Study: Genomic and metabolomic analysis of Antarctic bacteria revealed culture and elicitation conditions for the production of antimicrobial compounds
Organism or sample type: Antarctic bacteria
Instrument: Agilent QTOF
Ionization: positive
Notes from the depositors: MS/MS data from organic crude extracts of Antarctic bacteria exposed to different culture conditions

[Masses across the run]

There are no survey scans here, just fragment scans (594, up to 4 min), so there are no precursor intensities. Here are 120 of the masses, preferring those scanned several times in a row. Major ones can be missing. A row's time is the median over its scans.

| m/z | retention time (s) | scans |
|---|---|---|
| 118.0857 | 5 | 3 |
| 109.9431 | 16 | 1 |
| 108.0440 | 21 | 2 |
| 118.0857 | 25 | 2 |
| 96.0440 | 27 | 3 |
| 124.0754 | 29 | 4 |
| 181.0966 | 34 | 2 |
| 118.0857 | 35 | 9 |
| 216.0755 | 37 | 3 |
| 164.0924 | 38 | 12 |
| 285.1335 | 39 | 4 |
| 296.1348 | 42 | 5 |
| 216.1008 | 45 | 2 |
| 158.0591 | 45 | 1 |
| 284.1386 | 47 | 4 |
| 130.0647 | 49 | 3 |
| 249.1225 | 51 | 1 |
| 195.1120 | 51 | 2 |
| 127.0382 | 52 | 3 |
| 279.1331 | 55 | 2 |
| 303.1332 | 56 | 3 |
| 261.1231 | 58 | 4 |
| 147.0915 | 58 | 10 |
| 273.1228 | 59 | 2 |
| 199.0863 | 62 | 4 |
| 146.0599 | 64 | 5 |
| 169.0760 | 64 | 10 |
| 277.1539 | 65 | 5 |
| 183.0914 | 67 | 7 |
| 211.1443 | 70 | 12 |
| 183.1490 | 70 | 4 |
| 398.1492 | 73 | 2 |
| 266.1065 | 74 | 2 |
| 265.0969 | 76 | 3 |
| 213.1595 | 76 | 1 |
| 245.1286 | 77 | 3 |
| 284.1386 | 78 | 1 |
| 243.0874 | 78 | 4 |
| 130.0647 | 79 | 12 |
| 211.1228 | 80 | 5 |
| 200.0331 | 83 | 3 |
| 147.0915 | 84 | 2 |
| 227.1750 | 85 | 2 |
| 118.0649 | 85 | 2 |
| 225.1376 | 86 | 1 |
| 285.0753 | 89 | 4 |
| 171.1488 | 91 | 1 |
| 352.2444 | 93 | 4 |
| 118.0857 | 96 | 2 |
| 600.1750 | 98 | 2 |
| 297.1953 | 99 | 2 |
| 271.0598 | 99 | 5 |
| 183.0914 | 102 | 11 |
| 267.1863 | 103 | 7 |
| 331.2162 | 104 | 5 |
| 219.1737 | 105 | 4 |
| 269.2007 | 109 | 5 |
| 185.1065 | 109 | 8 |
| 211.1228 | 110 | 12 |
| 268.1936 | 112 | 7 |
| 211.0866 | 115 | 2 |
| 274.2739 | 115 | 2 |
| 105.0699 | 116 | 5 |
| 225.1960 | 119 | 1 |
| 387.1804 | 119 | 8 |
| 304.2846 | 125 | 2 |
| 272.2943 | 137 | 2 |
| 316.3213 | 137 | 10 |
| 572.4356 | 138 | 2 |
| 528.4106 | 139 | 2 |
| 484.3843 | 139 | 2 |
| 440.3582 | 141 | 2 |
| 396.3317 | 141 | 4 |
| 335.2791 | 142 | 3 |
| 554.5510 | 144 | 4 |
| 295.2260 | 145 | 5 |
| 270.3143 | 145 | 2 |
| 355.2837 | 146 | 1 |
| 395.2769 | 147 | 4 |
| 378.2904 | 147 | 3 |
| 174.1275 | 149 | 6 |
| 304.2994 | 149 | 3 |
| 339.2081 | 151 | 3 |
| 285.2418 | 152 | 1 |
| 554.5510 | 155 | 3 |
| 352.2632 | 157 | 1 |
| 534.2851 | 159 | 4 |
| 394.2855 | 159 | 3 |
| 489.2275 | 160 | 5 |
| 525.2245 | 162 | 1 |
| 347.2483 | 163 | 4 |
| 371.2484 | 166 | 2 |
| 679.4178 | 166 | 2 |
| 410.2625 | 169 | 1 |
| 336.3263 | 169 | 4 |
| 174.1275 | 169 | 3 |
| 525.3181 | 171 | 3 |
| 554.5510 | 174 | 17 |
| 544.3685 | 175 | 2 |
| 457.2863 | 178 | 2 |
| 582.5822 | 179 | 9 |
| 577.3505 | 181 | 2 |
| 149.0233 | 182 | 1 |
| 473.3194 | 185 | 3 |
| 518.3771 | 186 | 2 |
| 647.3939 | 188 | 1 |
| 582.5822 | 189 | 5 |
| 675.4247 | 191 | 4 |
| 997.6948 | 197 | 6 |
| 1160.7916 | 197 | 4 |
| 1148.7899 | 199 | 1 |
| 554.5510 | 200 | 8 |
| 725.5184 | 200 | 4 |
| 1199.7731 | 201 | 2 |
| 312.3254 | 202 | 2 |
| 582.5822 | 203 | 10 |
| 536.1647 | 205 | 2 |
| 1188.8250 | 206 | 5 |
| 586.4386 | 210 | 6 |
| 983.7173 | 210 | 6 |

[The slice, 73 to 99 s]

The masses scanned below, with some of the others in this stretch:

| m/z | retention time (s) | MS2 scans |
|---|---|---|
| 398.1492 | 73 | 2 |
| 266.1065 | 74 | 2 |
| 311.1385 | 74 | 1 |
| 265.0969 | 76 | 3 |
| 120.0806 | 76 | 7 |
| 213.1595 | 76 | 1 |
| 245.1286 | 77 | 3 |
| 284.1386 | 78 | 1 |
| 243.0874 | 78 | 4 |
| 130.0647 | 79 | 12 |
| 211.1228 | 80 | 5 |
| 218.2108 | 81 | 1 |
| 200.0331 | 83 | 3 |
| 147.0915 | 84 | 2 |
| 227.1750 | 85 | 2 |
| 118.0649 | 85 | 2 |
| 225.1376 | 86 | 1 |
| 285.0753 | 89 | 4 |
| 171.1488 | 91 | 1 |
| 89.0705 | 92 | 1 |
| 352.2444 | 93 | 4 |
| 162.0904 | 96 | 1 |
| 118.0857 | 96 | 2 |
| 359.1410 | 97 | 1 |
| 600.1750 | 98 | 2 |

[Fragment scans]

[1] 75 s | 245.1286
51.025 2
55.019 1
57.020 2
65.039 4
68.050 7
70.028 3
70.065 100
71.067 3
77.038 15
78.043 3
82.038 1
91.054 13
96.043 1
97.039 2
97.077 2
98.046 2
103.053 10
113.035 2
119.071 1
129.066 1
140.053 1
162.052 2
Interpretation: [M+H]+ of C14H16N2O2; probably cyclo(L-Phe-D-Pro), O=C1NC(Cc2ccccc2)C(=O)N2CCCC12 or a near isomer.
Peak formulas, by exact mass:
- 68.050 C4H6N+
- 70.065 C4H8N+
- 77.038 C6H5+
- 91.054 C7H7+
- 103.053 C8H7+

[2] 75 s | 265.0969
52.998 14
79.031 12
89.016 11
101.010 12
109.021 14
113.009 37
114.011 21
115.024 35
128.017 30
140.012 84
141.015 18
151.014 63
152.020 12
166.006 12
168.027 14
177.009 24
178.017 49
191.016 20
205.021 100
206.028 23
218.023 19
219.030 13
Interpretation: The ion is C16H13N2O2+. A better scan would help confirm this. Some main peaks are unassigned, so the spectrum may be mixed.

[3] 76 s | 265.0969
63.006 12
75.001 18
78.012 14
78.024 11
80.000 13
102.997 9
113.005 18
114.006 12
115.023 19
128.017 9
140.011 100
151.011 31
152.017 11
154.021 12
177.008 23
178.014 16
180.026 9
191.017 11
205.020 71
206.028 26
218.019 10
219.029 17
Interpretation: Best ion formula, uncertain: C16H13N2O2+. A better scan would help confirm this. Some main peaks are unassigned, so the spectrum may be mixed.

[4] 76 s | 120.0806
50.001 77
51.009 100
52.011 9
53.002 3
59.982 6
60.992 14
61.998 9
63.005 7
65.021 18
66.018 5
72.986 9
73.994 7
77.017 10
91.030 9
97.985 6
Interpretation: The ion is C8H10N+. A better scan would help confirm this.
Peak formulas, by exact mass:
- 50.001 C3N+

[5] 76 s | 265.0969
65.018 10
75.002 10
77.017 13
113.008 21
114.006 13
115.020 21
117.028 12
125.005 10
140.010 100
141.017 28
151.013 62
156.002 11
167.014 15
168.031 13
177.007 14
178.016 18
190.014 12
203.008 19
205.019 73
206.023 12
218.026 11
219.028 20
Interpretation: Best ion formula, uncertain: C16H13N2O2+. A better scan would help confirm this. Some main peaks are unassigned, so the spectrum may be mixed.

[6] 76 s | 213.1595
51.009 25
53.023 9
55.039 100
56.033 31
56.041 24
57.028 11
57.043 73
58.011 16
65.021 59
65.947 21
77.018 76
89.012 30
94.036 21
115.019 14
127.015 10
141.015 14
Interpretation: Best ion formula, uncertain: C11H21N2O2+. A better scan would help confirm this. Some main peaks are unassigned, so the spectrum may be mixed.

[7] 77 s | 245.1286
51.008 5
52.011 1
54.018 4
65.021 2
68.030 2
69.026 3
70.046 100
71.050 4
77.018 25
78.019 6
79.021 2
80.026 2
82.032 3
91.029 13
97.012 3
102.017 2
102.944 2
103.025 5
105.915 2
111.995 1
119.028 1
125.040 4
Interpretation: Best ion formula, uncertain: C14H17N2O2+. A better scan would help confirm this. Some main peaks are unassigned, so the spectrum may be mixed.

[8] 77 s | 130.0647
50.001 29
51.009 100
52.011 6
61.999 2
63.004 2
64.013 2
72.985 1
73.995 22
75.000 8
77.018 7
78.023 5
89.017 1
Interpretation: [M+H]+ of C9H7N, probably Quinoline, c1ccc2ncccc2c1.
Possible structures for C9H7N [M+H]+ (probability):
- Quinoline, c1ccc2ncccc2c1, p=0.74
- Isoquinoline, c1ccc2cnccc2c1, p=0.06
- something else, p=0.20
Peak formulas, by exact mass:
- 50.001 C3N+

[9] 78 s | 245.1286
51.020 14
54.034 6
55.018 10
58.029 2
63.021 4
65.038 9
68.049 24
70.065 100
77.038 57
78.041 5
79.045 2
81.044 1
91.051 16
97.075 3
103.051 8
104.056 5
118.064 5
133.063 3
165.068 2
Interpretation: [M+H]+ of C14H16N2O2; a weak lead is cyclo(L-Phe-D-Pro), O=C1NC(Cc2ccccc2)C(=O)N2CCCC12 or something close to it.
Peak formulas, by exact mass:
- 54.034 C3H4N+
- 55.018 C3H3O+
- 63.021 C5H3+
- 65.038 C5H5+
- 68.049 C4H6N+
- 70.065 C4H8N+
- 77.038 C6H5+
- 91.051 C2H7N2O2+
- 103.051 C3H7N2O2+
- 118.064 C8H8N+

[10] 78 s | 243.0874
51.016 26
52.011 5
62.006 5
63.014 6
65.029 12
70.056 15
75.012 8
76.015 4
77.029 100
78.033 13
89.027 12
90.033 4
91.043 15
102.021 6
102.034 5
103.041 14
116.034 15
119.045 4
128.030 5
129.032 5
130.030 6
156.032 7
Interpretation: The ion is C12H11N4O2+. A better scan would help confirm this. Some main peaks are unassigned, so the spectrum may be mixed.

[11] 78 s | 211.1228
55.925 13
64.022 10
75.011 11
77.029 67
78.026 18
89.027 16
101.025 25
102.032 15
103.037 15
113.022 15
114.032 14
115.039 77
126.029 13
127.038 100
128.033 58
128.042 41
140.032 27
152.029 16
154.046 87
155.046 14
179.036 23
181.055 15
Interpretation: The ion is C14H15N2+. A better scan would help confirm this. Some main peaks are unassigned, so the spectrum may be mixed.

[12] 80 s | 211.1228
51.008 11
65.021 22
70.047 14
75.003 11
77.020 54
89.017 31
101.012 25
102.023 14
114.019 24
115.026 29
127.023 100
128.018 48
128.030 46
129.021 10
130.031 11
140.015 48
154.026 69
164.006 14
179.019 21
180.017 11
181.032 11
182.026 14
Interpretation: The ion is C14H15N2+. A better scan would help confirm this. Some main peaks are unassigned, so the spectrum may be mixed.

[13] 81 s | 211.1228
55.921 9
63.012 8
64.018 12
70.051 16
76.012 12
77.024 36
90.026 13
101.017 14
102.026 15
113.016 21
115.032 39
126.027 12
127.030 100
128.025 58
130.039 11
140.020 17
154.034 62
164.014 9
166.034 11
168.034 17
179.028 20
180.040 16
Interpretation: The ion is C14H15N2+. A better scan would help confirm this. Some main peaks are unassigned, so the spectrum may be mixed.

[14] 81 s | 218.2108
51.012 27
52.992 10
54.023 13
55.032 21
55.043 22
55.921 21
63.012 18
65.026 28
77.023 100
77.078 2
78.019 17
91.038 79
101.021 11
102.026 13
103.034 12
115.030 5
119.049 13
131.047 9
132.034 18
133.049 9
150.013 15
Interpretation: Best ion formula, uncertain: C12H28NO2+. A better scan would help confirm this. Some main peaks are unassigned, so the spectrum may be mixed.

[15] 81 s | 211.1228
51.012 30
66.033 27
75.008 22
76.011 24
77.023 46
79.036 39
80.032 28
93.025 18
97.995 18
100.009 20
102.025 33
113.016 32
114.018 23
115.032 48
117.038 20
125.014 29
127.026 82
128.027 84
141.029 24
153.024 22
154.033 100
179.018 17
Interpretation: The ion is C14H15N2+. A better scan would help confirm this. Some main peaks are unassigned, so the spectrum may be mixed.

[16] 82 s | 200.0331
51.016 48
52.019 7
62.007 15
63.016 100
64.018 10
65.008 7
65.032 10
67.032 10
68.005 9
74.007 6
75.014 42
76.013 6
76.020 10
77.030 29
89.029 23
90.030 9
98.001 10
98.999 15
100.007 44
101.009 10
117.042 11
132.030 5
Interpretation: Best ion formula, uncertain: C11H6NO3+. A better scan would help confirm this. Some main peaks are unassigned, so the spectrum may be mixed.

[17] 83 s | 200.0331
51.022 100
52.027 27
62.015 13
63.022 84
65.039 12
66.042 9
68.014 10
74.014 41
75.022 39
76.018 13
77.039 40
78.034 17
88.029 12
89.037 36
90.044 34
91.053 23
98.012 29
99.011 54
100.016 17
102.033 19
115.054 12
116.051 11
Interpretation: C11H6NO3+; most likely C11H5NO3 as [M+H]+. No structure assigned.

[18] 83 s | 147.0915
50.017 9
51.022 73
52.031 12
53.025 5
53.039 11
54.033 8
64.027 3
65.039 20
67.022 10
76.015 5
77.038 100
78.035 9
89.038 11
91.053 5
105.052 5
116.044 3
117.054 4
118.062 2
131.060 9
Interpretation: [M+H]+ of C9H10N2; best candidate, uncertain: Dimethylbenzimidazole, Cc1cc2nc[nH]c2cc1C.
Possible structures for C9H10N2 [M+H]+ (probability):
- Dimethylbenzimidazole, Cc1cc2nc[nH]c2cc1C, p=0.50
- 1,3-Dimethylpyrrolo[1,2-a]pyrazine, Cc1cn2cccc2c(C)n1, p=0.06
- 3,4-Dimethylpyrrolo[1,2-a]pyrazine, Cc1ncc2cccn2c1C, p=0.05
- something else, p=0.39
Peak formulas, by exact mass:
- 51.022 C4H3+
- 53.039 C4H5+
- 54.033 C3H4N+
- 65.039 C5H5+
- 77.038 C6H5+
- 89.038 C7H5+
- 91.053 C7H7+
- 131.060 C8H7N2+

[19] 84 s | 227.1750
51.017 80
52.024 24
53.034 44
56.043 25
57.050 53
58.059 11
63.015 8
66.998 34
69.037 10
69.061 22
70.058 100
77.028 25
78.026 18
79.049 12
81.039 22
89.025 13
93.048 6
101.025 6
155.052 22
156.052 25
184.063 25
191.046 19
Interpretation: Best ion formula, uncertain: C12H23N2O2+. A better scan would help confirm this. Some main peaks are unassigned, so the spectrum may be mixed.

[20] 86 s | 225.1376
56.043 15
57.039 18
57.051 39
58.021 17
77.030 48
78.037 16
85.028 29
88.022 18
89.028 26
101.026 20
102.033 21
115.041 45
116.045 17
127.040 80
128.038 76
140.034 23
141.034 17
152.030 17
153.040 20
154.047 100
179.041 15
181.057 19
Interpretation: The ion is C15H17N2+. A better scan would help confirm this. Some main peaks are unassigned, so the spectrum may be mixed.

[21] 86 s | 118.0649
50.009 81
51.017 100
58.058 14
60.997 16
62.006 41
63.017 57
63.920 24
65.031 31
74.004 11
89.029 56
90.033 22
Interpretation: Best ion formula, uncertain: C8H8N+. Some main peaks are unassigned, so the spectrum may be mixed.

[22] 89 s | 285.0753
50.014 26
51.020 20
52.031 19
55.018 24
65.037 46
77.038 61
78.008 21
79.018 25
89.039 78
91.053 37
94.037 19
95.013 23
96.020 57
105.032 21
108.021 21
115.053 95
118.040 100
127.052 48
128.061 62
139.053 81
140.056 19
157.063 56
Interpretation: C16H13O5+; most likely C16H12O5 as [M+H]+. No structure assigned.
Possible structures for C16H12O5 [M+H]+ (probability):
- Glycitein, COc1cc2c(=O)c(-c3ccc(O)cc3)coc2cc1O, p=0.27
- something else, p=0.73
Peak formulas, by exact mass:
- 55.018 C3H3O+
- 65.037 C5H5+
- 77.038 C6H5+
- 79.018 C5H3O+
- 89.039 C7H5+
- 91.053 C7H7+
- 95.013 C5H3O2+
- 105.032 C7H5O+
- 115.053 C9H7+
- 139.053 C11H7+
- 157.063 C11H9O+

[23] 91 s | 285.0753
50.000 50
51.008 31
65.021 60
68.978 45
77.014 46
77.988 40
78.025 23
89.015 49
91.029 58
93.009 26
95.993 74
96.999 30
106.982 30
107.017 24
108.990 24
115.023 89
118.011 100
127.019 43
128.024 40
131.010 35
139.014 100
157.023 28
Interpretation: The ion is C16H13O5+. A better scan would help confirm this. Some main peaks are unassigned, so the spectrum may be mixed.

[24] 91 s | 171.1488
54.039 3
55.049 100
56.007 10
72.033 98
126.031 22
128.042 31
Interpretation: The ion is C9H19N2O+. A better scan would help confirm this. Some main peaks are unassigned, so the spectrum may be mixed.

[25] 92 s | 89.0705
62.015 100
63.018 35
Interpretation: Best ion formula, uncertain: C3H9N2O+. A better scan would help confirm this. Some main peaks are unassigned, so the spectrum may be mixed.

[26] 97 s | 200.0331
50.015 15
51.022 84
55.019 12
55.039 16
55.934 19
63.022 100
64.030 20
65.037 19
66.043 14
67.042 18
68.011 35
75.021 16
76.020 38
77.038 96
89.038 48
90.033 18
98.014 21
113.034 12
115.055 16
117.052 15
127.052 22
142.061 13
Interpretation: Best ion formula, uncertain: C11H6NO3+.

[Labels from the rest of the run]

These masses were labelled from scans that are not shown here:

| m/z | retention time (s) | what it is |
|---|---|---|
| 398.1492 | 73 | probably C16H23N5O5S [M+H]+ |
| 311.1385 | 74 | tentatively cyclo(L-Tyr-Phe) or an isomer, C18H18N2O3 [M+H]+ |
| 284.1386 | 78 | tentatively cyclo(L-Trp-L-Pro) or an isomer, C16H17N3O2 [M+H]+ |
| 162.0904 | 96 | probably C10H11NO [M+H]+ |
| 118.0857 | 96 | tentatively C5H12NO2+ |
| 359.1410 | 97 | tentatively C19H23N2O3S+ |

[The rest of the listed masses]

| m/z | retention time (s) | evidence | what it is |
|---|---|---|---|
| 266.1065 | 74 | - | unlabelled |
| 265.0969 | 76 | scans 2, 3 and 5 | probably C16H13N2O2+ (the spectrum may be mixed) |
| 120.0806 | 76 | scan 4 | probably C8H10N+ |
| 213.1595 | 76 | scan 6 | tentatively C11H21N2O2+ (the spectrum may be mixed) |
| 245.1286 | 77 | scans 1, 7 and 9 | likely cyclo(L-Phe-D-Pro) or an isomer, C14H16N2O2 [M+H]+ |
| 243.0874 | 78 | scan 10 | probably C12H11N4O2+ (the spectrum may be mixed) |
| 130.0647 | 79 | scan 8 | likely Quinoline, C9H7N [M+H]+ |
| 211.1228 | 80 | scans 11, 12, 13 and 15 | probably C14H15N2+ (the spectrum may be mixed) |
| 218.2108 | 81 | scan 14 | tentatively C12H28NO2+ (the spectrum may be mixed) |
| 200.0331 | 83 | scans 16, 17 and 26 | probably C11H5NO3 [M+H]+ |
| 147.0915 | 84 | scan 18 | tentatively Dimethylbenzimidazole, C9H10N2 [M+H]+ |
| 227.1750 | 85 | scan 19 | tentatively C12H23N2O2+ (the spectrum may be mixed) |
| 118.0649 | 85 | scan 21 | tentatively C8H8N+ (the spectrum may be mixed) |
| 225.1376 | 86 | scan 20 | probably C15H17N2+ (the spectrum may be mixed) |
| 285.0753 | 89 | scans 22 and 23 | probably C16H12O5 [M+H]+ |
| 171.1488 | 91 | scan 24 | probably C9H19N2O+ (the spectrum may be mixed) |
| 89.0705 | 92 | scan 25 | tentatively C3H9N2O+ (the spectrum may be mixed) |
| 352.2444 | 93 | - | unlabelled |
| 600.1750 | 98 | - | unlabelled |